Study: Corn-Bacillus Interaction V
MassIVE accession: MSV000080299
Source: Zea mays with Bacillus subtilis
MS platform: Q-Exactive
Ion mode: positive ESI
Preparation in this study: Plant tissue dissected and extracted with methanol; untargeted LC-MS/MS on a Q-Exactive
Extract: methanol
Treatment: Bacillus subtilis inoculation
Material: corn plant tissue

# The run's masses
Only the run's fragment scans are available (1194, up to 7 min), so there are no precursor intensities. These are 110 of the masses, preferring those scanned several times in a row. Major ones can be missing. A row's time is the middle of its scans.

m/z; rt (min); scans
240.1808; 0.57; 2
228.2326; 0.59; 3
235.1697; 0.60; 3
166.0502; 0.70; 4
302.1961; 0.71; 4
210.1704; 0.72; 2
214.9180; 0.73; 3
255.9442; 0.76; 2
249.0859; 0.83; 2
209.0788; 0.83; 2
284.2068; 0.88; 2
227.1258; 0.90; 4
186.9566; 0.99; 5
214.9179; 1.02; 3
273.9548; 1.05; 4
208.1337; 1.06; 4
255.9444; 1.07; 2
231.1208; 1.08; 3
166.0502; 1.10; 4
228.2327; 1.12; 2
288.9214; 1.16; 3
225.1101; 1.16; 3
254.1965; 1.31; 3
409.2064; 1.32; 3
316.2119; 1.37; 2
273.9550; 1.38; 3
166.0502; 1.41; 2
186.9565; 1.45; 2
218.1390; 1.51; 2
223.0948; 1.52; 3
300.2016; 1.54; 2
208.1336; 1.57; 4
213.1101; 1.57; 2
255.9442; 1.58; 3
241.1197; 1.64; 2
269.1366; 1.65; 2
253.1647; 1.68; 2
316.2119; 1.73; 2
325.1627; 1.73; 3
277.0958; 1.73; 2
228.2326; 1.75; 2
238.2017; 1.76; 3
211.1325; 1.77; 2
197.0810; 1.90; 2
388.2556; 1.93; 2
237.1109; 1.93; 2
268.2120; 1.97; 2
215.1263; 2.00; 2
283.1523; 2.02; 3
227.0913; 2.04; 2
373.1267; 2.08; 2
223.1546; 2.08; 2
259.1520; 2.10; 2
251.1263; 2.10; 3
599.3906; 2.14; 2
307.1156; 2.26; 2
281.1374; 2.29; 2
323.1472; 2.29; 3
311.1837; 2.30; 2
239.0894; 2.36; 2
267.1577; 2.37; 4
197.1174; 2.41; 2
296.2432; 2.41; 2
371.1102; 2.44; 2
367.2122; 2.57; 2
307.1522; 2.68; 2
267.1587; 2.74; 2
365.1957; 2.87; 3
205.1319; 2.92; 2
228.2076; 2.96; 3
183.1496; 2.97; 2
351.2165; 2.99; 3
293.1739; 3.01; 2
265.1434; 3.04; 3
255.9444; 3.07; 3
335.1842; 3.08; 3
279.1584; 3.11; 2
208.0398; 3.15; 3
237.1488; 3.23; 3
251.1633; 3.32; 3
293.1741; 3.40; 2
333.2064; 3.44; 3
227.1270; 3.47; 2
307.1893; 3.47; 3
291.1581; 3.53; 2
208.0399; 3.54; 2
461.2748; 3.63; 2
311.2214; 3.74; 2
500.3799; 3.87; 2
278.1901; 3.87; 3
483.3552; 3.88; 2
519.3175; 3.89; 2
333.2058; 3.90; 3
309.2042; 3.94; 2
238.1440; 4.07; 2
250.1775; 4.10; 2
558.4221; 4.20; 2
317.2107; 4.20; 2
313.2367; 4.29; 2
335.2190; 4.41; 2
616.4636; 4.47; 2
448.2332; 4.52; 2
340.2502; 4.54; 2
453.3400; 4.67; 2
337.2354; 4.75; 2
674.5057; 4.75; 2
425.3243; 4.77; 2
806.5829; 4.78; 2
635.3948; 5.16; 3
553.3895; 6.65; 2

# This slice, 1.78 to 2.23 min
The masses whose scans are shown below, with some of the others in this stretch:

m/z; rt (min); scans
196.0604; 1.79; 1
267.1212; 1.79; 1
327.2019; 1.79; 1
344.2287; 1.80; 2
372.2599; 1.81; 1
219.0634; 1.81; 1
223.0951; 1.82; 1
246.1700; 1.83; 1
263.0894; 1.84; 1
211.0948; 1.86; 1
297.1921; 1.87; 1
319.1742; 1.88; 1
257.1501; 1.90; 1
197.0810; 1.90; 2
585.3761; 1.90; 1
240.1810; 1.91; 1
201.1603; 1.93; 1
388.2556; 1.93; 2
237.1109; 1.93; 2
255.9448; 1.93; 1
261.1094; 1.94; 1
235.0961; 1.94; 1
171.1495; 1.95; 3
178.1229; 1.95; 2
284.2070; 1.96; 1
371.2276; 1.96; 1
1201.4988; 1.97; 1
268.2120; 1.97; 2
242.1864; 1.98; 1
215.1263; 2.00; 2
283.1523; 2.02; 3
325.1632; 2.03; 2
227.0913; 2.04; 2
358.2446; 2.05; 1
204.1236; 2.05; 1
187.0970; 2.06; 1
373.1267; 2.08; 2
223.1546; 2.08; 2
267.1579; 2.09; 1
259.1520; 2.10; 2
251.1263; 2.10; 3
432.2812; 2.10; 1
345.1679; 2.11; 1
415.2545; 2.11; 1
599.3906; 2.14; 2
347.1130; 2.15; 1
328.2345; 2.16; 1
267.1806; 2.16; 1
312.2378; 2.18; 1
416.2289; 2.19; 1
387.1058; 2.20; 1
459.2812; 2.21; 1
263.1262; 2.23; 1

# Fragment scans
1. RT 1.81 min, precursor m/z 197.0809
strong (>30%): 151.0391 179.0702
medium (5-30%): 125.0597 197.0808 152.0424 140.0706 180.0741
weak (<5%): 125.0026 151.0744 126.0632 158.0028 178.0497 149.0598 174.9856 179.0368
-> [M+H]+ of C10H12O4; best candidate, uncertain: beta-Hydroxypropiovanillone, COc1cc(C(=O)CCO)ccc1O. Class: Organooxygen compounds.
Fragment ions:
125.0597 C7H9O2+ loss of C3H4O2
151.0391 C8H7O3+ loss of C2H6O
179.0702 C10H11O3+ loss of H2O
197.0808 precursor
Chance of each structure for C10H12O4 [M+H]+:
beta-Hydroxypropiovanillone, COc1cc(C(=O)CCO)ccc1O: 57%
3-hydroxy-1-(3-hydroxy-4-methoxyphenyl)propan-1-one, COc1ccc(C(=O)CCO)cc1O: 3%
something else: 40%

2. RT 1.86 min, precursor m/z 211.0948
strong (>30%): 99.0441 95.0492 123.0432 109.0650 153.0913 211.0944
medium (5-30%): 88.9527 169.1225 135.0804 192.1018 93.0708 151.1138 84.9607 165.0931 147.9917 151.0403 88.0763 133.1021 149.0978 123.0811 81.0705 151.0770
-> C9H16NaO4+; most likely C9H16O4 as [M+Na]+. No structure assigned. This scan alone may not settle the call.
Fragment ions:
81.0705 C6H9+
93.0708 C7H9+
95.0492 C6H7O+
99.0441 C5H7O2+
109.0650 C7H9O+
123.0432 C7H7O2+
123.0811 C8H11O+
135.0804 C9H11O+
153.0913 C9H13O2+
211.0944 precursor

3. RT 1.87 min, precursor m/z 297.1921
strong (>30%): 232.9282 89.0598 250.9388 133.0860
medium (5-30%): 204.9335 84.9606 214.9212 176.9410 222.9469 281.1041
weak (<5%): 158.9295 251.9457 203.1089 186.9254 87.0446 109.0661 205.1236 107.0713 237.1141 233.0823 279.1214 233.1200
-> C13H29O7+; most likely C13H28O7 as [M+H]+. No structure assigned. Some main peaks are unassigned, so the spectrum may be mixed.

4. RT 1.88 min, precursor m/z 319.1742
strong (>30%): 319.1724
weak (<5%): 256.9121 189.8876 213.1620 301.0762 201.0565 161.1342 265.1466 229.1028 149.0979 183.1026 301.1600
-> Elutes with scan 3, and the two masses fit one molecule, C13H28O7, as [M+H]+ there and [M+Na]+ here. That would make the ion C13H28NaO7+.

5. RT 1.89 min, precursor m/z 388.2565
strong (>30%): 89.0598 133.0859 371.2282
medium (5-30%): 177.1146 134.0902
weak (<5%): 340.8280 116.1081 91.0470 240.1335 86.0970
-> Ion formula C16H38NO9+; adduct and structure open.
Fragment ions:
89.0598 C4H9O2+
133.0859 C6H13O3+
371.2282 C16H35O9+ loss of NH3

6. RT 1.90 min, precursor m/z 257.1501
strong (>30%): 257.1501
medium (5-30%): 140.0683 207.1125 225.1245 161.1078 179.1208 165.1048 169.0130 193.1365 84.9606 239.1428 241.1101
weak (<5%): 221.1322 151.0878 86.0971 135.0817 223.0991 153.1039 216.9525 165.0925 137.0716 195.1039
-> Tentative composition C12H21N2O4+. Another ion of the same compound would help confirm this.

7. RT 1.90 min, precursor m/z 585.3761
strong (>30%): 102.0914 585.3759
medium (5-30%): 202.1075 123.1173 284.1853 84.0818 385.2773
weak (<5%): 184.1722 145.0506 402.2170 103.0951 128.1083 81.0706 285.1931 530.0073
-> Tentative composition C30H53N2O9+.
Fragment ions:
84.0818 C5H10N+
102.0914 C5H12NO+
123.1173 C9H15+
145.0506 C6H9O4+
202.1075 C9H16NO4+
284.1853 C15H26NO4+
585.3759 precursor
Chance of each structure for C30H52N2O9 [M+H]+:
CC1(C)CC(OC(=O)CCC(=O)OC2CC(C)(C)N(CCOC(=O)CCC(=O)O)C(C)(C)C2)CC(C)(C)N1CCO (in silico): 10%
something else: 90%

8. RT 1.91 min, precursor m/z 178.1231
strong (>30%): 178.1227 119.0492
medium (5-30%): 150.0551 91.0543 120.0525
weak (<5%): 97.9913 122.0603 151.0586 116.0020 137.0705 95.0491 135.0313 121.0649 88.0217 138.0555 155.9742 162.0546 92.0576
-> Ion formula C11H16NO+; adduct and structure open.
Fragment ions:
91.0543 C7H7+ loss of C4H9NO
119.0492 C8H7O+ loss of C3H9N
122.0603 C7H8NO+ loss of C4H8
178.1227 precursor

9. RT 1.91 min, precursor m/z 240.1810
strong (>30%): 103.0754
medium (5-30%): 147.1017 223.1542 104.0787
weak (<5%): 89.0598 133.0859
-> C10H22O5, seen as [M+NH4]+; assigned to Tetraglyme, COCCOCCOCCOCCOC.
Fragment ions:
103.0754 C5H11O2+ from *CCOCCOC
147.1017 C7H15O3+ from *CCOCCOCCOC
223.1542 C10H23O5+ loss of NH3
Chance of each structure for C10H22O5 [M+NH4]+:
Tetraglyme, COCCOCCOCCOCCOC: 97%
something else: 3%

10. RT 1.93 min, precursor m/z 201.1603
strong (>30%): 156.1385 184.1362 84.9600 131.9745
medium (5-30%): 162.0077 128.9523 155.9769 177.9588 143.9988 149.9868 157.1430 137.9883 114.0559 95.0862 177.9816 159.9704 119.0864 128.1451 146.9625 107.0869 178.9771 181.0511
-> Ion formula C10H21N2O2+; adduct and structure open. Some main peaks are unassigned, so the spectrum may be mixed.

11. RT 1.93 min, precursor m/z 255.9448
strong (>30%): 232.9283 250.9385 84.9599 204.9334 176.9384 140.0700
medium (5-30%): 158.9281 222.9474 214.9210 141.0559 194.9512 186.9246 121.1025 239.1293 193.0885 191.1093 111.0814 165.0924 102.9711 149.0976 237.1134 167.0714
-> Likely inorganic or metal-containing ion.

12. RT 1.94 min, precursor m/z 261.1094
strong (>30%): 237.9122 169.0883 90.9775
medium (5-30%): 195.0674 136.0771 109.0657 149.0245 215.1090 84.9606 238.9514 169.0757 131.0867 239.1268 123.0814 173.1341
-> Appears at about the same time as scan 9, and together they fit one molecule, C10H22O5, as [M+NH4]+ there and [M+K]+ here. Without that clue: Fragments with one fitting formula: 131.0867 C10H11+, 123.0814 C8H11O+, 109.0657 C7H9O+. No formula scored well. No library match.

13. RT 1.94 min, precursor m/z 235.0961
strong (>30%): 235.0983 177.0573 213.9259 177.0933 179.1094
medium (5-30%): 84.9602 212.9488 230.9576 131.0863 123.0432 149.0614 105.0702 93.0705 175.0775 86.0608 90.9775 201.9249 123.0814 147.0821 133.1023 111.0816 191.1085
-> Fragments with one fitting formula: 133.1023 C10H13+, 131.0863 C10H11+, 123.0814 C8H11O+, 111.0816 C7H11O+, 105.0702 C8H9+, 93.0705 C7H9+, 86.0608 C4H8NO+. No formula scored well. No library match.

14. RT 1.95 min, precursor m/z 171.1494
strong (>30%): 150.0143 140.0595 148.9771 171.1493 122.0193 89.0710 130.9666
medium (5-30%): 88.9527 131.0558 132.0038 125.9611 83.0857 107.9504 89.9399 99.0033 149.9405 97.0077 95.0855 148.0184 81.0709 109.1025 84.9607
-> Tentative composition C9H19N2O+. Possibly formed in the source. Some main peaks are unassigned, so the spectrum may be mixed.

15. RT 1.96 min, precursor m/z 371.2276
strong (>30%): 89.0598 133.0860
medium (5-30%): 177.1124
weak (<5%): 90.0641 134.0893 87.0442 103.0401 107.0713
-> C16H34O9, seen as [M+H]+; assigned to Octaethylene glycol, OCCOCCOCCOCCOCCOCCOCCOCCO. Class: Organooxygen compounds.
Fragment ions:
87.0442 C4H7O2+
89.0598 C4H9O2+ from *CCOCCO
133.0860 C6H13O3+ from *CCOCCOCCO
177.1124 C8H17O4+ from *CCOCCOCCOCCO
Chance of each structure for C16H34O9 [M+H]+:
Octaethylene glycol, OCCOCCOCCOCCOCCOCCOCCOCCO: 92%
something else: 8%

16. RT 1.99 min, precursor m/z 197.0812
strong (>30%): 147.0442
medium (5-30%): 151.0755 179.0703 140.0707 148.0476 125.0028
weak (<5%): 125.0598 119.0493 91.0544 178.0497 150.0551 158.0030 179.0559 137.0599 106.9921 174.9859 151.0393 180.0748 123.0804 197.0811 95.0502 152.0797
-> C10H13O4+; most likely C10H12O4 as [M+H]+. No structure assigned.
Fragment ions:
91.0544 C7H7+
119.0493 C8H7O+ loss of C2H6O3
125.0598 C7H9O2+ loss of C3H4O2
147.0442 C9H7O2+
151.0755 C9H11O2+ loss of CH2O2
179.0703 C10H11O3+ loss of H2O
197.0811 precursor

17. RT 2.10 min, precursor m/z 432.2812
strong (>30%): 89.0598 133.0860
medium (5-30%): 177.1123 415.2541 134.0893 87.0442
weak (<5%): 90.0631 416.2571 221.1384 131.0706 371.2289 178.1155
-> [M+NH4]+ of C18H38O10, probably Nonaethylene glycol, OCCOCCOCCOCCOCCOCCOCCOCCOCCO.
Fragment ions:
87.0442 C4H7O2+
89.0598 C4H9O2+ from *CCOCCO
133.0860 C6H13O3+ from *CCOCCOCCO
177.1123 C8H17O4+ from *CCOCCOCCOCCO
415.2541 C18H39O10+ loss of NH3
Chance of each structure for C18H38O10 [M+NH4]+:
Nonaethylene glycol, OCCOCCOCCOCCOCCOCCOCCOCCOCCO: 88%
something else: 12%

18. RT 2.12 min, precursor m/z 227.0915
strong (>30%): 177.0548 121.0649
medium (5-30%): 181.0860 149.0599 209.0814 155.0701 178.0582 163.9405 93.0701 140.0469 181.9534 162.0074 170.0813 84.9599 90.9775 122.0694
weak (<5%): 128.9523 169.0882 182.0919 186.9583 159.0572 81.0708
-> C11H15O5+; most likely C11H14O5 as [M+H]+. No structure assigned.
Fragment ions:
81.0708 C6H9+
93.0701 C7H9+
121.0649 C8H9O+
149.0599 C9H9O2+ loss of C2H6O3
155.0701 C8H11O3+ loss of C3H4O2
177.0548 C10H9O3+
181.0860 C10H13O3+ loss of CH2O2
209.0814 C11H13O4+ loss of H2O

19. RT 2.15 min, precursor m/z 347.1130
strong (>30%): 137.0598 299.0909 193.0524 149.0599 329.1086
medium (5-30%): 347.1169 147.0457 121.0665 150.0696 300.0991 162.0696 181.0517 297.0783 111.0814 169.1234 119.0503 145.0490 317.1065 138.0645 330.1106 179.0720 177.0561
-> Ion formula C18H19O7+; adduct and structure open.
Fragment ions:
111.0814 C7H11O+
119.0503 C8H7O+
137.0598 C8H9O2+
145.0490 C6H9O4+
149.0599 C9H9O2+
177.0561 C10H9O3+
297.0783 C17H13O5+
299.0909 C17H15O5+ loss of CH4O2
Chance of each structure:
guaiacylglycerol-beta-vanillic acid ether, COc1cc(C(O)C(CO)Oc2ccc(C(=O)O)cc2OC)ccc1O as [M+H-H2O]+: 27%
COc1cc(C2Oc3cc(C=O)cc(OC)c3OC2CO)ccc1O as [M+H]+: 5%
COc1cc(C2Oc3c(OC)cc(C(=O)O)cc3C2CO)ccc1O as [M+H]+: 5%
something else: 63%

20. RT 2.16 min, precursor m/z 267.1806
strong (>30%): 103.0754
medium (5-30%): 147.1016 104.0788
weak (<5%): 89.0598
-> [M+H]+ of C12H26O6, probably 2,5,8,11,14,17-Hexaoxaoctadecane, COCCOCCOCCOCCOCCOC. Class: Organooxygen compounds.
Fragment ions:
89.0598 C4H9O2+ from *COCCOC
103.0754 C5H11O2+ from *CCOCCOC
147.1016 C7H15O3+ from *CCOCCOCCOC
Chance of each structure for C12H26O6 [M+H]+:
2,5,8,11,14,17-Hexaoxaoctadecane, COCCOCCOCCOCCOCCOC: 73%
something else: 27%

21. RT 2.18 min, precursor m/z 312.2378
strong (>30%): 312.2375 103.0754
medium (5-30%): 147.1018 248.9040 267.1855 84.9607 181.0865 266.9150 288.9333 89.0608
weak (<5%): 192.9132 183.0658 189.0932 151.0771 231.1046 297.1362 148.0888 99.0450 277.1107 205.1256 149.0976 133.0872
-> Fragments with one fitting formula: 99.0450 C5H7O2+, 89.0608 C4H9O2+. No formula scored well. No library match.

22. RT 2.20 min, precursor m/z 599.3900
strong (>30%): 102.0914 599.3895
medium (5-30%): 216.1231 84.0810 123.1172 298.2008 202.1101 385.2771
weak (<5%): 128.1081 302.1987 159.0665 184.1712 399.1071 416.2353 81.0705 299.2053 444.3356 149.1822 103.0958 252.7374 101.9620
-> Fragments with one fitting formula: 123.1172 C9H15+, 84.0810 C5H10N+. No formula scored well. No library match.

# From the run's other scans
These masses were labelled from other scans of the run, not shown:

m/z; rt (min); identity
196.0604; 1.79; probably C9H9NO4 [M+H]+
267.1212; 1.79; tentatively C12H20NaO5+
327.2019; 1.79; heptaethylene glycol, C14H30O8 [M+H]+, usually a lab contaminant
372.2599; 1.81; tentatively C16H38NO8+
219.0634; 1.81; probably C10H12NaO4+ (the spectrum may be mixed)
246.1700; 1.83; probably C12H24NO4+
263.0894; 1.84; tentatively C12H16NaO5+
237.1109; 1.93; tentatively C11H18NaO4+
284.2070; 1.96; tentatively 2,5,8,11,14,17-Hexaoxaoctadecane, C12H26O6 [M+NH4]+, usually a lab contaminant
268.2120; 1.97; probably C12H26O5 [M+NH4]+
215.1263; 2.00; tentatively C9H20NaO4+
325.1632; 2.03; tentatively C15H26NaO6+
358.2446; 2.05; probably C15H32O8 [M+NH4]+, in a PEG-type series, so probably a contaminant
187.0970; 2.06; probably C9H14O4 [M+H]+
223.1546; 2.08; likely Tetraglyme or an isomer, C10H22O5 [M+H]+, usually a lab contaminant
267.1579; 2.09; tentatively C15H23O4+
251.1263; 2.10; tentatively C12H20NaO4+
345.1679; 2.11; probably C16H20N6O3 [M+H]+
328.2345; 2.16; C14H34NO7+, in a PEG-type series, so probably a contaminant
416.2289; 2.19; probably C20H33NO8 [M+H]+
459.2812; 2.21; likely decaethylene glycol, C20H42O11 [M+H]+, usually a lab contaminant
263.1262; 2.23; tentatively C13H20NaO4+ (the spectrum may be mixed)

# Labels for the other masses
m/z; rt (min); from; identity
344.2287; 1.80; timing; probably [M+NH4]+ of the molecule that gives 327.2019 (heptaethylene glycol), usually a lab contaminant
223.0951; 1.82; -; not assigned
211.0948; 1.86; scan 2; probably C9H16O4 [M+Na]+
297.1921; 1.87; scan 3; probably C13H28O7 [M+H]+ (the spectrum may be mixed)
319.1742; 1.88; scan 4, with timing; probably [M+Na]+ of the molecule that gives 297.1921 (C13H28O7)
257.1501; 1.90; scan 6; tentatively C12H21N2O4+
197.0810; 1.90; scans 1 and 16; tentatively beta-Hydroxypropiovanillone, C10H12O4 [M+H]+
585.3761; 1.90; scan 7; tentatively C30H53N2O9+
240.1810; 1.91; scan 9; Tetraglyme, C10H22O5 [M+NH4]+, usually a lab contaminant
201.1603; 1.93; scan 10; probably C10H21N2O2+ (the spectrum may be mixed)
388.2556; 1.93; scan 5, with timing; probably [M+NH4]+ of the molecule that gives 371.2276 (Octaethylene glycol), usually a lab contaminant
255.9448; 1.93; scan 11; probably an inorganic or metal-containing ion
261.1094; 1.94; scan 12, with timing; probably [M+K]+ of the molecule that gives 240.1810 (Tetraglyme), usually a lab contaminant
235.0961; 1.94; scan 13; not assigned
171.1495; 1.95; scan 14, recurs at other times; tentatively C9H19N2O+ (the spectrum may be mixed) (perhaps background, or a peak's tail)
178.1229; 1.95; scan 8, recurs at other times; C11H16NO+ (perhaps background, or a peak's tail)
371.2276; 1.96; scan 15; Octaethylene glycol, C16H34O9 [M+H]+, usually a lab contaminant
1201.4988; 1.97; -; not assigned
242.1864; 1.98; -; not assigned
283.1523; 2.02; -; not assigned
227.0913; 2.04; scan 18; probably C11H14O5 [M+H]+
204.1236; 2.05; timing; probably [M+NH4]+ of the molecule that gives 187.0970 (C9H14O4)
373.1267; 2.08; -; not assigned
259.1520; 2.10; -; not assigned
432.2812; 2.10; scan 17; likely Nonaethylene glycol, C18H38O10 [M+NH4]+, usually a lab contaminant
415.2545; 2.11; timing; probably [M+H]+ of the molecule that gives 432.2812 (likely Nonaethylene glycol), usually a lab contaminant
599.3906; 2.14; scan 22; not assigned
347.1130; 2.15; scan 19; C18H19O7+
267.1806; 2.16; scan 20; likely 2,5,8,11,14,17-Hexaoxaoctadecane, C12H26O6 [M+H]+, usually a lab contaminant
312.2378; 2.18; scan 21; not assigned
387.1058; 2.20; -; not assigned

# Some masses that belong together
- At 1.79 min, 2 masses probably come from one molecule, heptaethylene glycol (C14H30O8), usually a lab contaminant: 327.2019 [M+H]+ and 344.2287 [M+NH4]+.
- At 1.87 min, 2 masses probably come from one molecule, C13H28O7: 297.1921 [M+H]+ and 319.1742 [M+Na]+.
- At 1.91 min, 2 masses probably come from one molecule, Tetraglyme (C10H22O5), usually a lab contaminant: 240.1810 [M+NH4]+ and 261.1094 [M+K]+.
- At 1.96 min, 2 masses probably come from one molecule, Octaethylene glycol (C16H34O9), usually a lab contaminant: 371.2276 [M+H]+ and 388.2556 [M+NH4]+.
- At 2.06 min, 2 masses probably come from one molecule, C9H14O4: 187.0970 [M+H]+ and 204.1236 [M+NH4]+.
- At 2.10 min, 2 masses probably come from one molecule, likely Nonaethylene glycol (C18H38O10), usually a lab contaminant: 432.2812 [M+NH4]+ and 415.2545 [M+H]+.